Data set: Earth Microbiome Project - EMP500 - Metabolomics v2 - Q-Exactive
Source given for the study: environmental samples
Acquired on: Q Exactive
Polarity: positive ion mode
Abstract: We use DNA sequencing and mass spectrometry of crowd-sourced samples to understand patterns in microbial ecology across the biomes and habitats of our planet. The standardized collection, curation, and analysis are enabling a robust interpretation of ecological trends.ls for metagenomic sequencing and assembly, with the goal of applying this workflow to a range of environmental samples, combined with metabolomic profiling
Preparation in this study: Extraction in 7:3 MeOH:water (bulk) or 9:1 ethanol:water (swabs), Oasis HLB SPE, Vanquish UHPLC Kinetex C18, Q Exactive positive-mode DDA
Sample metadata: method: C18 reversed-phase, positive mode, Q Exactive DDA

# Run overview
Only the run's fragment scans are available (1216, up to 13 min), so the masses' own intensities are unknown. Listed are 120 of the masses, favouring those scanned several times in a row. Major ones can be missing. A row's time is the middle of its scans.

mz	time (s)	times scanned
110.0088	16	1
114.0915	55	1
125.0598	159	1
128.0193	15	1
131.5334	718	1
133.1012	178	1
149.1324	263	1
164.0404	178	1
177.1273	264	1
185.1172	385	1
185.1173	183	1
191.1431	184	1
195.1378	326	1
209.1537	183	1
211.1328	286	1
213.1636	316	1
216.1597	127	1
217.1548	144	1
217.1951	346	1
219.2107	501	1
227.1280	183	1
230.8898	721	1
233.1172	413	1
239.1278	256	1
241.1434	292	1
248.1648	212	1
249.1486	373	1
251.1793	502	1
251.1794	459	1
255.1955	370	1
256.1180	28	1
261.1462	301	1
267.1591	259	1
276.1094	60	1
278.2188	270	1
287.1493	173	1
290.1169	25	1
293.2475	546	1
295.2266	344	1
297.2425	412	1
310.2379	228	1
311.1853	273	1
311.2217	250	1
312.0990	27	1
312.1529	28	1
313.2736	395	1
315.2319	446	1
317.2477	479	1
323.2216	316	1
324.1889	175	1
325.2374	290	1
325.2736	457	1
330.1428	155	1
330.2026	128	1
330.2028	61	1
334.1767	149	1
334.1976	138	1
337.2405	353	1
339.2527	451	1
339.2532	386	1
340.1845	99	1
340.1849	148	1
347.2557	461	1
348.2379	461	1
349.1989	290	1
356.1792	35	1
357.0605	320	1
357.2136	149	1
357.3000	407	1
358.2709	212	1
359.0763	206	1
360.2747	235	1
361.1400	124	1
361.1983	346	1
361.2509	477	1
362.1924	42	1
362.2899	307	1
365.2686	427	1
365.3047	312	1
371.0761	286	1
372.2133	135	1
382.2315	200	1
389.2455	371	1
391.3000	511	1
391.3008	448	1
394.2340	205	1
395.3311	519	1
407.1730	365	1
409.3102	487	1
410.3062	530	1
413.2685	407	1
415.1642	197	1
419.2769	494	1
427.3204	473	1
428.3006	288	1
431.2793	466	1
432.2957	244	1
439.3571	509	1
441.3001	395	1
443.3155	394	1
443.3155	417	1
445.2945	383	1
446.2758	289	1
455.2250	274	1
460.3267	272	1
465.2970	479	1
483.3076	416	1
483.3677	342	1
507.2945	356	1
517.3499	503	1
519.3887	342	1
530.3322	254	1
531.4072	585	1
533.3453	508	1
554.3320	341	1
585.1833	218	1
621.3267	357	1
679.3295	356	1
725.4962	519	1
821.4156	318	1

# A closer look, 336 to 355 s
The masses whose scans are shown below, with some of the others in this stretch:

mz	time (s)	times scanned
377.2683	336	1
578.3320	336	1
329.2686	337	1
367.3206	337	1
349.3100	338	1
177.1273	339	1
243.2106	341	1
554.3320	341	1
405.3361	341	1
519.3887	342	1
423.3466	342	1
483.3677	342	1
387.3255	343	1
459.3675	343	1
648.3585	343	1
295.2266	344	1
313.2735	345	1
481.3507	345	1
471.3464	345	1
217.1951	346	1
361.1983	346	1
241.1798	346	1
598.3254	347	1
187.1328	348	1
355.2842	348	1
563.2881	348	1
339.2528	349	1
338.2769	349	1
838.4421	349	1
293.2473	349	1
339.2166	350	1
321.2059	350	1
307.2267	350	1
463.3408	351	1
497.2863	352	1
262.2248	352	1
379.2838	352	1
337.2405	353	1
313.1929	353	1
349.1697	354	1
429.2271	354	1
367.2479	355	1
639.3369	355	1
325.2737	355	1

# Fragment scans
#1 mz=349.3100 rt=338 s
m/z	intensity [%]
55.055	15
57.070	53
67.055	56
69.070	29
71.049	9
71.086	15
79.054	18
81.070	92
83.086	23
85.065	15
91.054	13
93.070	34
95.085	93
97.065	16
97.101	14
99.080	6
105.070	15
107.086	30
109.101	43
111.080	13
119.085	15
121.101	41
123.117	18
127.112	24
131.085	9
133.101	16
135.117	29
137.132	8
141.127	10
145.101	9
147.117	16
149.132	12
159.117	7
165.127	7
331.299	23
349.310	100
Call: Level 3: related to FA 18:2, with +C5H8 (+68.0626 Da). Likely C23H40O2, observed as [M+H]+. The link is tentative.
Fragment ions:
349.310 C23H41O2+ precursor
165.127 C11H17O+
159.117 C12H15+
149.132 C11H17+
141.127 C9H17O+
137.132 C10H17+
127.112 C8H15O+
123.117 C9H15+
119.085 C9H11+
111.080 C7H11O+
109.101 C8H13+
107.086 C8H11+
105.070 C8H9+
99.080 C6H11O+
97.101 C7H13+
97.065 C6H9O+
95.085 C7H11+
93.070 C7H9+
91.054 C7H7+
85.065 C5H9O+
83.086 C6H11+
81.070 C6H9+
79.054 C6H7+
71.086 C5H11+
71.049 C4H7O+
69.070 C5H9+
67.055 C5H7+
57.070 C4H9+
55.055 C4H7+

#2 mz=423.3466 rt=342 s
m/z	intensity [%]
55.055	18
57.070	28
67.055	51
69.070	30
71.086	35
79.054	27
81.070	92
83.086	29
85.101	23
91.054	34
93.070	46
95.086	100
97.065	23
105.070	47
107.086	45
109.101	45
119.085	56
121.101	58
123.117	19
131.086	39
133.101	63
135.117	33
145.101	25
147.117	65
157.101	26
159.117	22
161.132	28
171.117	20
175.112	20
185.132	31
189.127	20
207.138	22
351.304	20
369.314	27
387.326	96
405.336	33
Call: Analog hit: FA 20:3;O2 | [M+H]+ | delta +84.0939 | +C6H12. Likely C26H46O4, observed as [M+H]+. The link is tentative.
Fragment ions:
387.326 C26H43O2+
123.117 C9H15+
119.085 C9H11+
109.101 C8H13+
107.086 C8H11+
105.070 C8H9+
97.065 C6H9O+
95.086 C7H11+
93.070 C7H9+
91.054 C7H7+
85.101 C6H13+
83.086 C6H11+
81.070 C6H9+
79.054 C6H7+
71.086 C5H11+
69.070 C5H9+
67.055 C5H7+
57.070 C4H9+
55.055 C4H7+

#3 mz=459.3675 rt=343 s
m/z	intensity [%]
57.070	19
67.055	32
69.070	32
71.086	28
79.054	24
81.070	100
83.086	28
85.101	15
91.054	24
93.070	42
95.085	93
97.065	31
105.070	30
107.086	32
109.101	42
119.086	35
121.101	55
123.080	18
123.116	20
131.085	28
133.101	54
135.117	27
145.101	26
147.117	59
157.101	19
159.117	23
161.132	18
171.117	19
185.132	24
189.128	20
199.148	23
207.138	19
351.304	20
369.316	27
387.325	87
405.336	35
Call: Tentatively the lipid FA 26:1;O4 (C26H50O6, [M+H]+).
Fragment ions:
405.336 C26H45O3+
387.325 C26H43O2+
369.316 C26H41O+
207.138 C13H19O2+
199.148 C15H19+
189.128 C13H17O+
185.132 C14H17+
171.117 C13H15+
161.132 C12H17+
159.117 C12H15+
157.101 C12H13+
123.116 C9H15+
123.080 C8H11O+
119.086 C9H11+
109.101 C8H13+
107.086 C8H11+
105.070 C8H9+
97.065 C6H9O+
95.085 C7H11+
93.070 C7H9+
91.054 C7H7+
85.101 C6H13+
83.086 C6H11+
81.070 C6H9+
79.054 C6H7+
71.086 C5H11+
69.070 C5H9+
67.055 C5H7+
57.070 C4H9+

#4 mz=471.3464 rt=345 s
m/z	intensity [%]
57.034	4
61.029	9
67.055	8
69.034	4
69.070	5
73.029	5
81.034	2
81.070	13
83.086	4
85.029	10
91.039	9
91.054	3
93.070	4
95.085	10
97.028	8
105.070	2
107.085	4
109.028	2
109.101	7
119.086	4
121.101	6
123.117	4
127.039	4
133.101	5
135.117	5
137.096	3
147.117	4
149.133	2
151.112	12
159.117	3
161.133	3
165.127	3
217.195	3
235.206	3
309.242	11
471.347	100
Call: Formula candidates: C30H47O4+, score 0.85. Assuming C30H47O4+: peaks explained: 309.242 C19H33O3+, 235.206 C16H27O+, 217.195 C16H25+, 165.127 C11H17O+, 161.133 C12H17+, 159.117 C12H15+, 151.112 C10H15O+, 149.133 C11H17+, 137.096 C9H13O+, 127.039 C6H7O3+, 123.117 C9H15+, 119.086 C9H11+, 109.101 C8H13+, 109.028 C6H5O2+, 107.085 C8H11+, 105.070 C8H9+, 97.028 C5H5O2+, 95.085 C7H11+, 93.070 C7H9+, 91.054 C7H7+, 91.039 C3H7O3+, 85.029 C4H5O2+, 83.086 C6H11+, 81.070 C6H9+, 81.034 C5H5O+, 73.029 C3H5O2+, 69.070 C5H9+, 69.034 C4H5O+, 67.055 C5H7+, 61.029 C2H5O2+, 57.034 C3H5O+. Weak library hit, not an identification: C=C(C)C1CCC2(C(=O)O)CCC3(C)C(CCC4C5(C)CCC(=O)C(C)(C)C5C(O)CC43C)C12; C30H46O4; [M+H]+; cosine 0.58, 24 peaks.

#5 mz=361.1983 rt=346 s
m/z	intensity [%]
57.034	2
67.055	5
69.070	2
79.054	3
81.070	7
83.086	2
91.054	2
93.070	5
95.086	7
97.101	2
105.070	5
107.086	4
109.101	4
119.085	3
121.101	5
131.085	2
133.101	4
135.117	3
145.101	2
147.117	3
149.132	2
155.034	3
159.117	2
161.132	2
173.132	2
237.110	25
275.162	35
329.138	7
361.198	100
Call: Ion formula probably C19H30NaO5+. This ion alone may not settle the call.
Fragment ions:
361.198 C19H30NaO5+ precursor
275.162 C15H24NaO3+
237.110 C11H18NaO4+
173.132 C13H17+
161.132 C12H17+
159.117 C12H15+
155.034 C7H7O4+
149.132 C11H17+
119.085 C9H11+
109.101 C8H13+
107.086 C8H11+
105.070 C8H9+
97.101 C7H13+
95.086 C7H11+
93.070 C7H9+
91.054 C7H7+
83.086 C6H11+
81.070 C6H9+
79.054 C6H7+
69.070 C5H9+
67.055 C5H7+
57.034 C3H5O+

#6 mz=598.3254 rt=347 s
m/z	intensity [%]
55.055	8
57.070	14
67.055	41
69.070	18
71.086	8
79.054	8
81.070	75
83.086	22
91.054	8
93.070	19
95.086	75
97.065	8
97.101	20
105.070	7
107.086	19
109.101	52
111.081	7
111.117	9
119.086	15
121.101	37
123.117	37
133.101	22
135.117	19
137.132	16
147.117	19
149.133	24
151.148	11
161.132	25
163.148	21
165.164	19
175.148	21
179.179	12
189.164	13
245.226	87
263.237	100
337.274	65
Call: Tentatively the lipid SQMG 18:2 (C27H48O11S, [M+NH4]+).
Fragment ions:
337.274 C21H37O3+
263.237 C18H31O+
245.226 C18H29+
189.164 C14H21+
179.179 C13H23+
175.148 C13H19+
165.164 C12H21+
163.148 C12H19+
161.132 C12H17+
151.148 C11H19+
149.133 C11H17+
137.132 C10H17+
123.117 C9H15+
119.086 C9H11+
111.117 C8H15+
111.081 C7H11O+
109.101 C8H13+
107.086 C8H11+
105.070 C8H9+
97.101 C7H13+
97.065 C6H9O+
95.086 C7H11+
93.070 C7H9+
91.054 C7H7+
83.086 C6H11+
81.070 C6H9+
79.054 C6H7+
71.086 C5H11+
69.070 C5H9+
67.055 C5H7+
57.070 C4H9+
55.055 C4H7+

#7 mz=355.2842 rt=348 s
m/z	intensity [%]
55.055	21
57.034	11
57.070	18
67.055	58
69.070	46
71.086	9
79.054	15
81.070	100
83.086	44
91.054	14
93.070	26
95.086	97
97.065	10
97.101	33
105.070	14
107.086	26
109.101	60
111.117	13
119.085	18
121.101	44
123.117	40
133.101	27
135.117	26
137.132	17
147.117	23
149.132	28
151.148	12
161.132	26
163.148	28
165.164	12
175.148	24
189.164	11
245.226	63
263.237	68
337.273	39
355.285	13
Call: Ion C21H39O4+, likely [M+H]+ of C21H38O4; structure open.
Fragment ions:
355.285 C21H39O4+ precursor
337.273 C21H37O3+
263.237 C18H31O+
245.226 C18H29+
189.164 C14H21+
175.148 C13H19+
165.164 C12H21+
163.148 C12H19+
161.132 C12H17+
151.148 C11H19+
149.132 C11H17+
137.132 C10H17+
123.117 C9H15+
119.085 C9H11+
111.117 C8H15+
109.101 C8H13+
107.086 C8H11+
105.070 C8H9+
97.101 C7H13+
97.065 C6H9O+
95.086 C7H11+
93.070 C7H9+
91.054 C7H7+
83.086 C6H11+
81.070 C6H9+
79.054 C6H7+
71.086 C5H11+
69.070 C5H9+
67.055 C5H7+
57.070 C4H9+
57.034 C3H5O+
55.055 C4H7+

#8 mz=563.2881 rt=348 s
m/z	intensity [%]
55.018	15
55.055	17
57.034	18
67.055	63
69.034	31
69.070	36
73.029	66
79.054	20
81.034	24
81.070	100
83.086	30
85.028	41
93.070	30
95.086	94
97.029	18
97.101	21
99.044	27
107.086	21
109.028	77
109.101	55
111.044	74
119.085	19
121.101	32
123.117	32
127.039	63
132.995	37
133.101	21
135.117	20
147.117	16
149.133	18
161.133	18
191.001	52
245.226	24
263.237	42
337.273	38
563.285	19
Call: Formula candidates: C27H47O10S+, score 0.78. If right, neutral C27H46O10S, [M+H]+. Assuming C27H47O10S+: fragment formulas: 337.273 C21H37O3+, 263.237 C18H31O+, 245.226 C18H29+, 191.001 C6H7O5S+, 161.133 C12H17+, 149.133 C11H17+, 132.995 C4H5O3S+, 127.039 C6H7O3+, 123.117 C9H15+, 119.085 C9H11+, 111.044 C6H7O2+, 109.101 C8H13+, 109.028 C6H5O2+, 107.086 C8H11+, 99.044 C5H7O2+, 97.101 C7H13+, 97.029 C5H5O2+, 95.086 C7H11+, 93.070 C7H9+, 85.028 C4H5O2+, 83.086 C6H11+, 81.070 C6H9+, 81.034 C5H5O+, 79.054 C6H7+, 73.029 C3H5O2+, 69.070 C5H9+, 69.034 C4H5O+, 67.055 C5H7+, 57.034 C3H5O+, 55.055 C4H7+, 55.018 C3H3O+.

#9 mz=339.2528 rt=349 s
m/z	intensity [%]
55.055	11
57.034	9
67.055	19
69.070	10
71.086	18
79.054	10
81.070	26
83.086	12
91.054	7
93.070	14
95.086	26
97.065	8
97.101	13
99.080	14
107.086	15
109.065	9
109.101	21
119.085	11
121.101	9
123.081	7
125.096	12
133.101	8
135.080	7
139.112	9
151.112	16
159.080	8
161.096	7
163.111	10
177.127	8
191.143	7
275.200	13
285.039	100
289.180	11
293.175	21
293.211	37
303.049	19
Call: Composition C20H35O4+; not identified further.
Fragment ions:
293.211 C18H29O3+
275.200 C18H27O2+
191.143 C13H19O+
177.127 C12H17O+
163.111 C11H15O+
161.096 C11H13O+
159.080 C11H11O+
151.112 C10H15O+
139.112 C9H15O+
135.080 C9H11O+
125.096 C8H13O+
123.081 C8H11O+
119.085 C9H11+
109.101 C8H13+
109.065 C7H9O+
107.086 C8H11+
99.080 C6H11O+
97.101 C7H13+
97.065 C6H9O+
95.086 C7H11+
93.070 C7H9+
91.054 C7H7+
83.086 C6H11+
81.070 C6H9+
79.054 C6H7+
71.086 C5H11+
69.070 C5H9+
67.055 C5H7+
57.034 C3H5O+
55.055 C4H7+

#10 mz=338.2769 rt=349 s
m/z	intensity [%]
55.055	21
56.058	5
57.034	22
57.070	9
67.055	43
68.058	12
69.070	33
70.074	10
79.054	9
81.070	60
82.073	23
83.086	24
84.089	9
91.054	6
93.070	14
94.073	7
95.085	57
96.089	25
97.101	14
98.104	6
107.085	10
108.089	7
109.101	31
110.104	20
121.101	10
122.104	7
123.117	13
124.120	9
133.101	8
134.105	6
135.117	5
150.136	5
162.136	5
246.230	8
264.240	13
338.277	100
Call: Tentatively the lipid MG O-18:4 (C21H36O3, [M+H]+). The selected precursor is its M+1 isotope peak.

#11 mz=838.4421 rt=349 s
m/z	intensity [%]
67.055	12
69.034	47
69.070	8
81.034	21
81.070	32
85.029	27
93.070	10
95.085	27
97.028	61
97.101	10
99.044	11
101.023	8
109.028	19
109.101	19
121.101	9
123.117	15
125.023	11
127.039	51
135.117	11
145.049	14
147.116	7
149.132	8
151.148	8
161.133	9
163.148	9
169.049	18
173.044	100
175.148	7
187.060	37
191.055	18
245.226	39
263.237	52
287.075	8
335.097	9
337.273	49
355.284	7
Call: By mass alone: 173.044 C7H9O5+, 169.049 C8H9O4+, 163.148 C12H19+, 161.133 C12H17+, 151.148 C11H19+, 149.132 C11H17+, 127.039 C6H7O3+, 125.023 C6H5O3+, 123.117 C9H15+, 109.101 C8H13+, 109.028 C6H5O2+, 101.023 C4H5O3+, 99.044 C5H7O2+, 97.101 C7H13+, 97.028 C5H5O2+, 95.085 C7H11+, 93.070 C7H9+, 85.029 C4H5O2+, 81.070 C6H9+, 81.034 C5H5O+, 69.070 C5H9+, 69.034 C4H5O+, 67.055 C5H7+.

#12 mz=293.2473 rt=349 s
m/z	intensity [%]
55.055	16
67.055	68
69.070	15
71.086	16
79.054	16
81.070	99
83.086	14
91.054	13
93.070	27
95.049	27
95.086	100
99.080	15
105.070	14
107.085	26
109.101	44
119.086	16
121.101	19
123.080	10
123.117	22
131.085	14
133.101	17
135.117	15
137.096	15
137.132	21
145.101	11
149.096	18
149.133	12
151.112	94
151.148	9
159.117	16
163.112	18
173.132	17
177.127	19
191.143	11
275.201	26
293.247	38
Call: Tentatively the lipid FA 18:3 methyl ester (C19H32O2, [M+H]+).
Fragment ions:
293.247 C19H33O2+ precursor
191.143 C13H19O+
177.127 C12H17O+
163.112 C11H15O+
159.117 C12H15+
151.148 C11H19+
151.112 C10H15O+
149.133 C11H17+
149.096 C10H13O+
137.132 C10H17+
137.096 C9H13O+
123.117 C9H15+
123.080 C8H11O+
119.086 C9H11+
109.101 C8H13+
107.085 C8H11+
105.070 C8H9+
99.080 C6H11O+
95.086 C7H11+
95.049 C6H7O+
93.070 C7H9+
91.054 C7H7+
83.086 C6H11+
81.070 C6H9+
79.054 C6H7+
71.086 C5H11+
69.070 C5H9+
67.055 C5H7+
55.055 C4H7+

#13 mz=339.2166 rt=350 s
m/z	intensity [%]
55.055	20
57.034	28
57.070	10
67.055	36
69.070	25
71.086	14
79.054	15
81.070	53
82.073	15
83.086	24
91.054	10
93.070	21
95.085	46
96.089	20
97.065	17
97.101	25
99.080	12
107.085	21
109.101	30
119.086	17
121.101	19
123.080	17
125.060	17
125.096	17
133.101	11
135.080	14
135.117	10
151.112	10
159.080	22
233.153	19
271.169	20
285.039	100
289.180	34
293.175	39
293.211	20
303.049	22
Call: Ion C19H31O5+, likely [M+H]+ of C19H30O5; structure open.
Fragment ions:
293.211 C18H29O3+
293.175 C17H25O4+
289.180 C18H25O3+
271.169 C18H23O2+
233.153 C15H21O2+
159.080 C11H11O+
151.112 C10H15O+
135.080 C9H11O+
125.096 C8H13O+
125.060 C7H9O2+
123.080 C8H11O+
119.086 C9H11+
109.101 C8H13+
107.085 C8H11+
99.080 C6H11O+
97.101 C7H13+
97.065 C6H9O+
95.085 C7H11+
93.070 C7H9+
91.054 C7H7+
83.086 C6H11+
81.070 C6H9+
79.054 C6H7+
71.086 C5H11+
69.070 C5H9+
67.055 C5H7+
57.070 C4H9+
57.034 C3H5O+
55.055 C4H7+

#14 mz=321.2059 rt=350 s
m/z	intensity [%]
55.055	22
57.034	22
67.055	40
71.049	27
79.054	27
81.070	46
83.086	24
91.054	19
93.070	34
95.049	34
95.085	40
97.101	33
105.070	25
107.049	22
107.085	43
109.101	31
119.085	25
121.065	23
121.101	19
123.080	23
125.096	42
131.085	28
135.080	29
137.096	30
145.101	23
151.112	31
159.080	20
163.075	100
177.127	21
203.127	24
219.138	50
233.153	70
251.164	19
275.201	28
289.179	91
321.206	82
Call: Appears at about the same time as scan 13, and together they fit one molecule, C19H30O5, as [M+H]+ there and [M+H-H2O]+ here. Going by this scan only: Tentatively the lipid FA 18:5;O2 methyl ester (C19H28O4, [M+H]+).
Fragment ions:
321.206 C19H29O4+ precursor
289.179 C18H25O3+
275.201 C18H27O2+
251.164 C15H23O3+
233.153 C15H21O2+
219.138 C14H19O2+
203.127 C10H19O4+
177.127 C12H17O+
163.075 C10H11O2+
159.080 C11H11O+
151.112 C10H15O+
137.096 C9H13O+
135.080 C9H11O+
125.096 C8H13O+
123.080 C8H11O+
121.065 C8H9O+
119.085 C9H11+
109.101 C8H13+
107.085 C8H11+
107.049 C7H7O+
105.070 C8H9+
97.101 C7H13+
95.085 C7H11+
95.049 C6H7O+
93.070 C7H9+
91.054 C7H7+
83.086 C6H11+
81.070 C6H9+
79.054 C6H7+
71.049 C4H7O+
67.055 C5H7+
57.034 C3H5O+
55.055 C4H7+

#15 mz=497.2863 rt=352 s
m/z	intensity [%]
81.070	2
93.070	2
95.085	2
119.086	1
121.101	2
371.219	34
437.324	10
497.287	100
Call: By mass alone: 95.085 C7H11+, 81.070 C6H9+. Formula candidates: C23H46O9P+, score 0.18.

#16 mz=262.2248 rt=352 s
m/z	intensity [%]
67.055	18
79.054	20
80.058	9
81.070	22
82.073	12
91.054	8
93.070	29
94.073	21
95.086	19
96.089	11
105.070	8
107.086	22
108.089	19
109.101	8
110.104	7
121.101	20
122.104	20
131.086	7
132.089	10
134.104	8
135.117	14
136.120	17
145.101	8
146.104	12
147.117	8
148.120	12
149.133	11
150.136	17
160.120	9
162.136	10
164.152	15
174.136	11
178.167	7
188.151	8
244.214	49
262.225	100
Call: Losses from the precursor: H2O to 244.214. By mass alone: 109.101 C8H13+, 95.086 C7H11+, 81.070 C6H9+, 67.055 C5H7+.

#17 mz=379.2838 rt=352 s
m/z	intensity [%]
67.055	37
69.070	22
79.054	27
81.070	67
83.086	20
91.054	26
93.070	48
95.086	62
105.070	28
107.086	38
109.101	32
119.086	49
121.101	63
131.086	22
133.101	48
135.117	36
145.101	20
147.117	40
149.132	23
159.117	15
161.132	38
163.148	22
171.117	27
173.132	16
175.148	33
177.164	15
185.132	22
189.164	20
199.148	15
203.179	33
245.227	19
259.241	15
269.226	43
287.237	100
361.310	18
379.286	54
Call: Ion C23H39O4+, likely [M+H]+ of C23H38O4; structure open. Likely class: Glycerolipids.
Fragment ions:
379.286 C23H39O4+ precursor
287.237 C20H31O+
269.226 C20H29+
259.241 C19H31+
245.227 C18H29+
203.179 C15H23+
199.148 C15H19+
189.164 C14H21+
185.132 C14H17+
177.164 C13H21+
175.148 C13H19+
173.132 C13H17+
171.117 C13H15+
163.148 C12H19+
161.132 C12H17+
159.117 C12H15+
149.132 C11H17+
119.086 C9H11+
109.101 C8H13+
107.086 C8H11+
105.070 C8H9+
95.086 C7H11+
93.070 C7H9+
91.054 C7H7+
83.086 C6H11+
81.070 C6H9+
79.054 C6H7+
69.070 C5H9+
67.055 C5H7+

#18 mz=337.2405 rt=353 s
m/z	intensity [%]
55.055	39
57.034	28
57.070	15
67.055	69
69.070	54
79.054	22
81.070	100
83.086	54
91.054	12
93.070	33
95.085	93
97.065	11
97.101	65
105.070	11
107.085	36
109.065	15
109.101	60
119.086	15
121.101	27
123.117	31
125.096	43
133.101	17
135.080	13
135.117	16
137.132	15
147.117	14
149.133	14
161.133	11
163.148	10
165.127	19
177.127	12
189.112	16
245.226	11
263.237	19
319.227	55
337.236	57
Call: Formula only (level 4): C17H36O4S, [M+H]+.
Fragment ions:
189.112 C9H17O4+
177.127 C12H17O+
165.127 C11H17O+
163.148 C12H19+
161.133 C12H17+
149.133 C11H17+
137.132 C10H17+
135.080 C9H11O+
125.096 C8H13O+
123.117 C9H15+
119.086 C9H11+
109.101 C8H13+
109.065 C7H9O+
107.085 C8H11+
105.070 C8H9+
97.101 C7H13+
97.065 C6H9O+
95.085 C7H11+
93.070 C7H9+
91.054 C7H7+
83.086 C6H11+
81.070 C6H9+
79.054 C6H7+
69.070 C5H9+
67.055 C5H7+
57.070 C4H9+
57.034 C3H5O+
55.055 C4H7+

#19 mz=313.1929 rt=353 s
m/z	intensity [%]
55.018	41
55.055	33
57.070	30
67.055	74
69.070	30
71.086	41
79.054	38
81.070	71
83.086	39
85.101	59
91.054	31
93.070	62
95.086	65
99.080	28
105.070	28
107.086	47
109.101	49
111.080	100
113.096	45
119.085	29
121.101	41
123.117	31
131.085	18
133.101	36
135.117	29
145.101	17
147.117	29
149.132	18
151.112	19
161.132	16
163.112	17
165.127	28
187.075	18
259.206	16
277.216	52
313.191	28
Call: Losses from the precursor: HCl to 277.216. By mass alone: 165.127 C11H17O+, 163.112 C11H15O+, 161.132 C12H17+, 151.112 C10H15O+, 149.132 C11H17+, 123.117 C9H15+, 119.085 C9H11+, 113.096 C7H13O+, 111.080 C7H11O+, 109.101 C8H13+, 107.086 C8H11+, 105.070 C8H9+, 99.080 C6H11O+, 95.086 C7H11+, 93.070 C7H9+, 91.054 C7H7+, 85.101 C6H13+, 83.086 C6H11+, 81.070 C6H9+, 79.054 C6H7+, 71.086 C5H11+, 69.070 C5H9+, 67.055 C5H7+.

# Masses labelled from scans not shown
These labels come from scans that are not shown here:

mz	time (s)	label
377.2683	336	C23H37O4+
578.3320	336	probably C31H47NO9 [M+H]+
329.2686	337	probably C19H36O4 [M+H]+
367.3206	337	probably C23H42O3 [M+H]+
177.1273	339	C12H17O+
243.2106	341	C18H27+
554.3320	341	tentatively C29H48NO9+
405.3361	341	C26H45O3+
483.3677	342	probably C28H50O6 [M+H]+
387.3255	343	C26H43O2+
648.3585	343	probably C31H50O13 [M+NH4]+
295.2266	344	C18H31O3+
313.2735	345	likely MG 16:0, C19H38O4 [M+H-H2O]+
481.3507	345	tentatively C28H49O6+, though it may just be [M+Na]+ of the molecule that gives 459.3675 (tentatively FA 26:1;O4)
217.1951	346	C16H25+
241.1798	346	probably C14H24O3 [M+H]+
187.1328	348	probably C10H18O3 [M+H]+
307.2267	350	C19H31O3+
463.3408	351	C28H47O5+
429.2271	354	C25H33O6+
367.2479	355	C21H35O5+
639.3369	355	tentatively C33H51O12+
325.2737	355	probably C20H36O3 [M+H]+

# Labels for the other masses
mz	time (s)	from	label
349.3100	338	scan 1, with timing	probably [M+H-H2O]+ of the molecule that gives 367.3206 (C23H42O3)
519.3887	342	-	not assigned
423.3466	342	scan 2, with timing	probably [M+H-2H2O]+ of the molecule that gives 459.3675 (tentatively FA 26:1;O4)
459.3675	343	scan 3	tentatively FA 26:1;O4, C26H50O6 [M+H]+
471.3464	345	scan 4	not assigned
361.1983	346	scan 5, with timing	probably [M+Na]+ of the molecule that gives 339.2166 (C19H30O5)
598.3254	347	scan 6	tentatively SQMG 18:2, C27H48O11S [M+NH4]+
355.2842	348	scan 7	probably C21H38O4 [M+H]+
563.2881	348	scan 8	not assigned
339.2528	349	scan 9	C20H35O4+
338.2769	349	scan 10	perhaps an isotope peak of C21H37O3+
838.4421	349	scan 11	not assigned
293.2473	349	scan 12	tentatively FA 18:3 methyl ester, C19H32O2 [M+H]+
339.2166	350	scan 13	probably C19H30O5 [M+H]+
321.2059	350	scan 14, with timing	tentatively FA 18:5;O2 methyl ester, C19H28O4 [M+H]+, though it may just be [M+H-H2O]+ of the molecule that gives 339.2166 (C19H30O5)
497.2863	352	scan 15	not assigned
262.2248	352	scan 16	not assigned
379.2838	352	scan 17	probably C23H38O4 [M+H]+
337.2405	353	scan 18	probably C17H36O4S [M+H]+
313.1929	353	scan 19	not assigned
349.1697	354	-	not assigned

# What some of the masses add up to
- At 337 s, 2 masses probably come from one molecule, C23H42O3: 367.3206 [M+H]+ and 349.3100 [M+H-H2O]+.
- At 343 s, 2 masses probably come from one molecule, tentatively FA 26:1;O4 (C26H50O6): 459.3675 [M+H]+ and 423.3466 [M+H-2H2O]+.
- At 350 s, 2 masses probably come from one molecule, C19H30O5: 339.2166 [M+H]+ and 361.1983 [M+Na]+.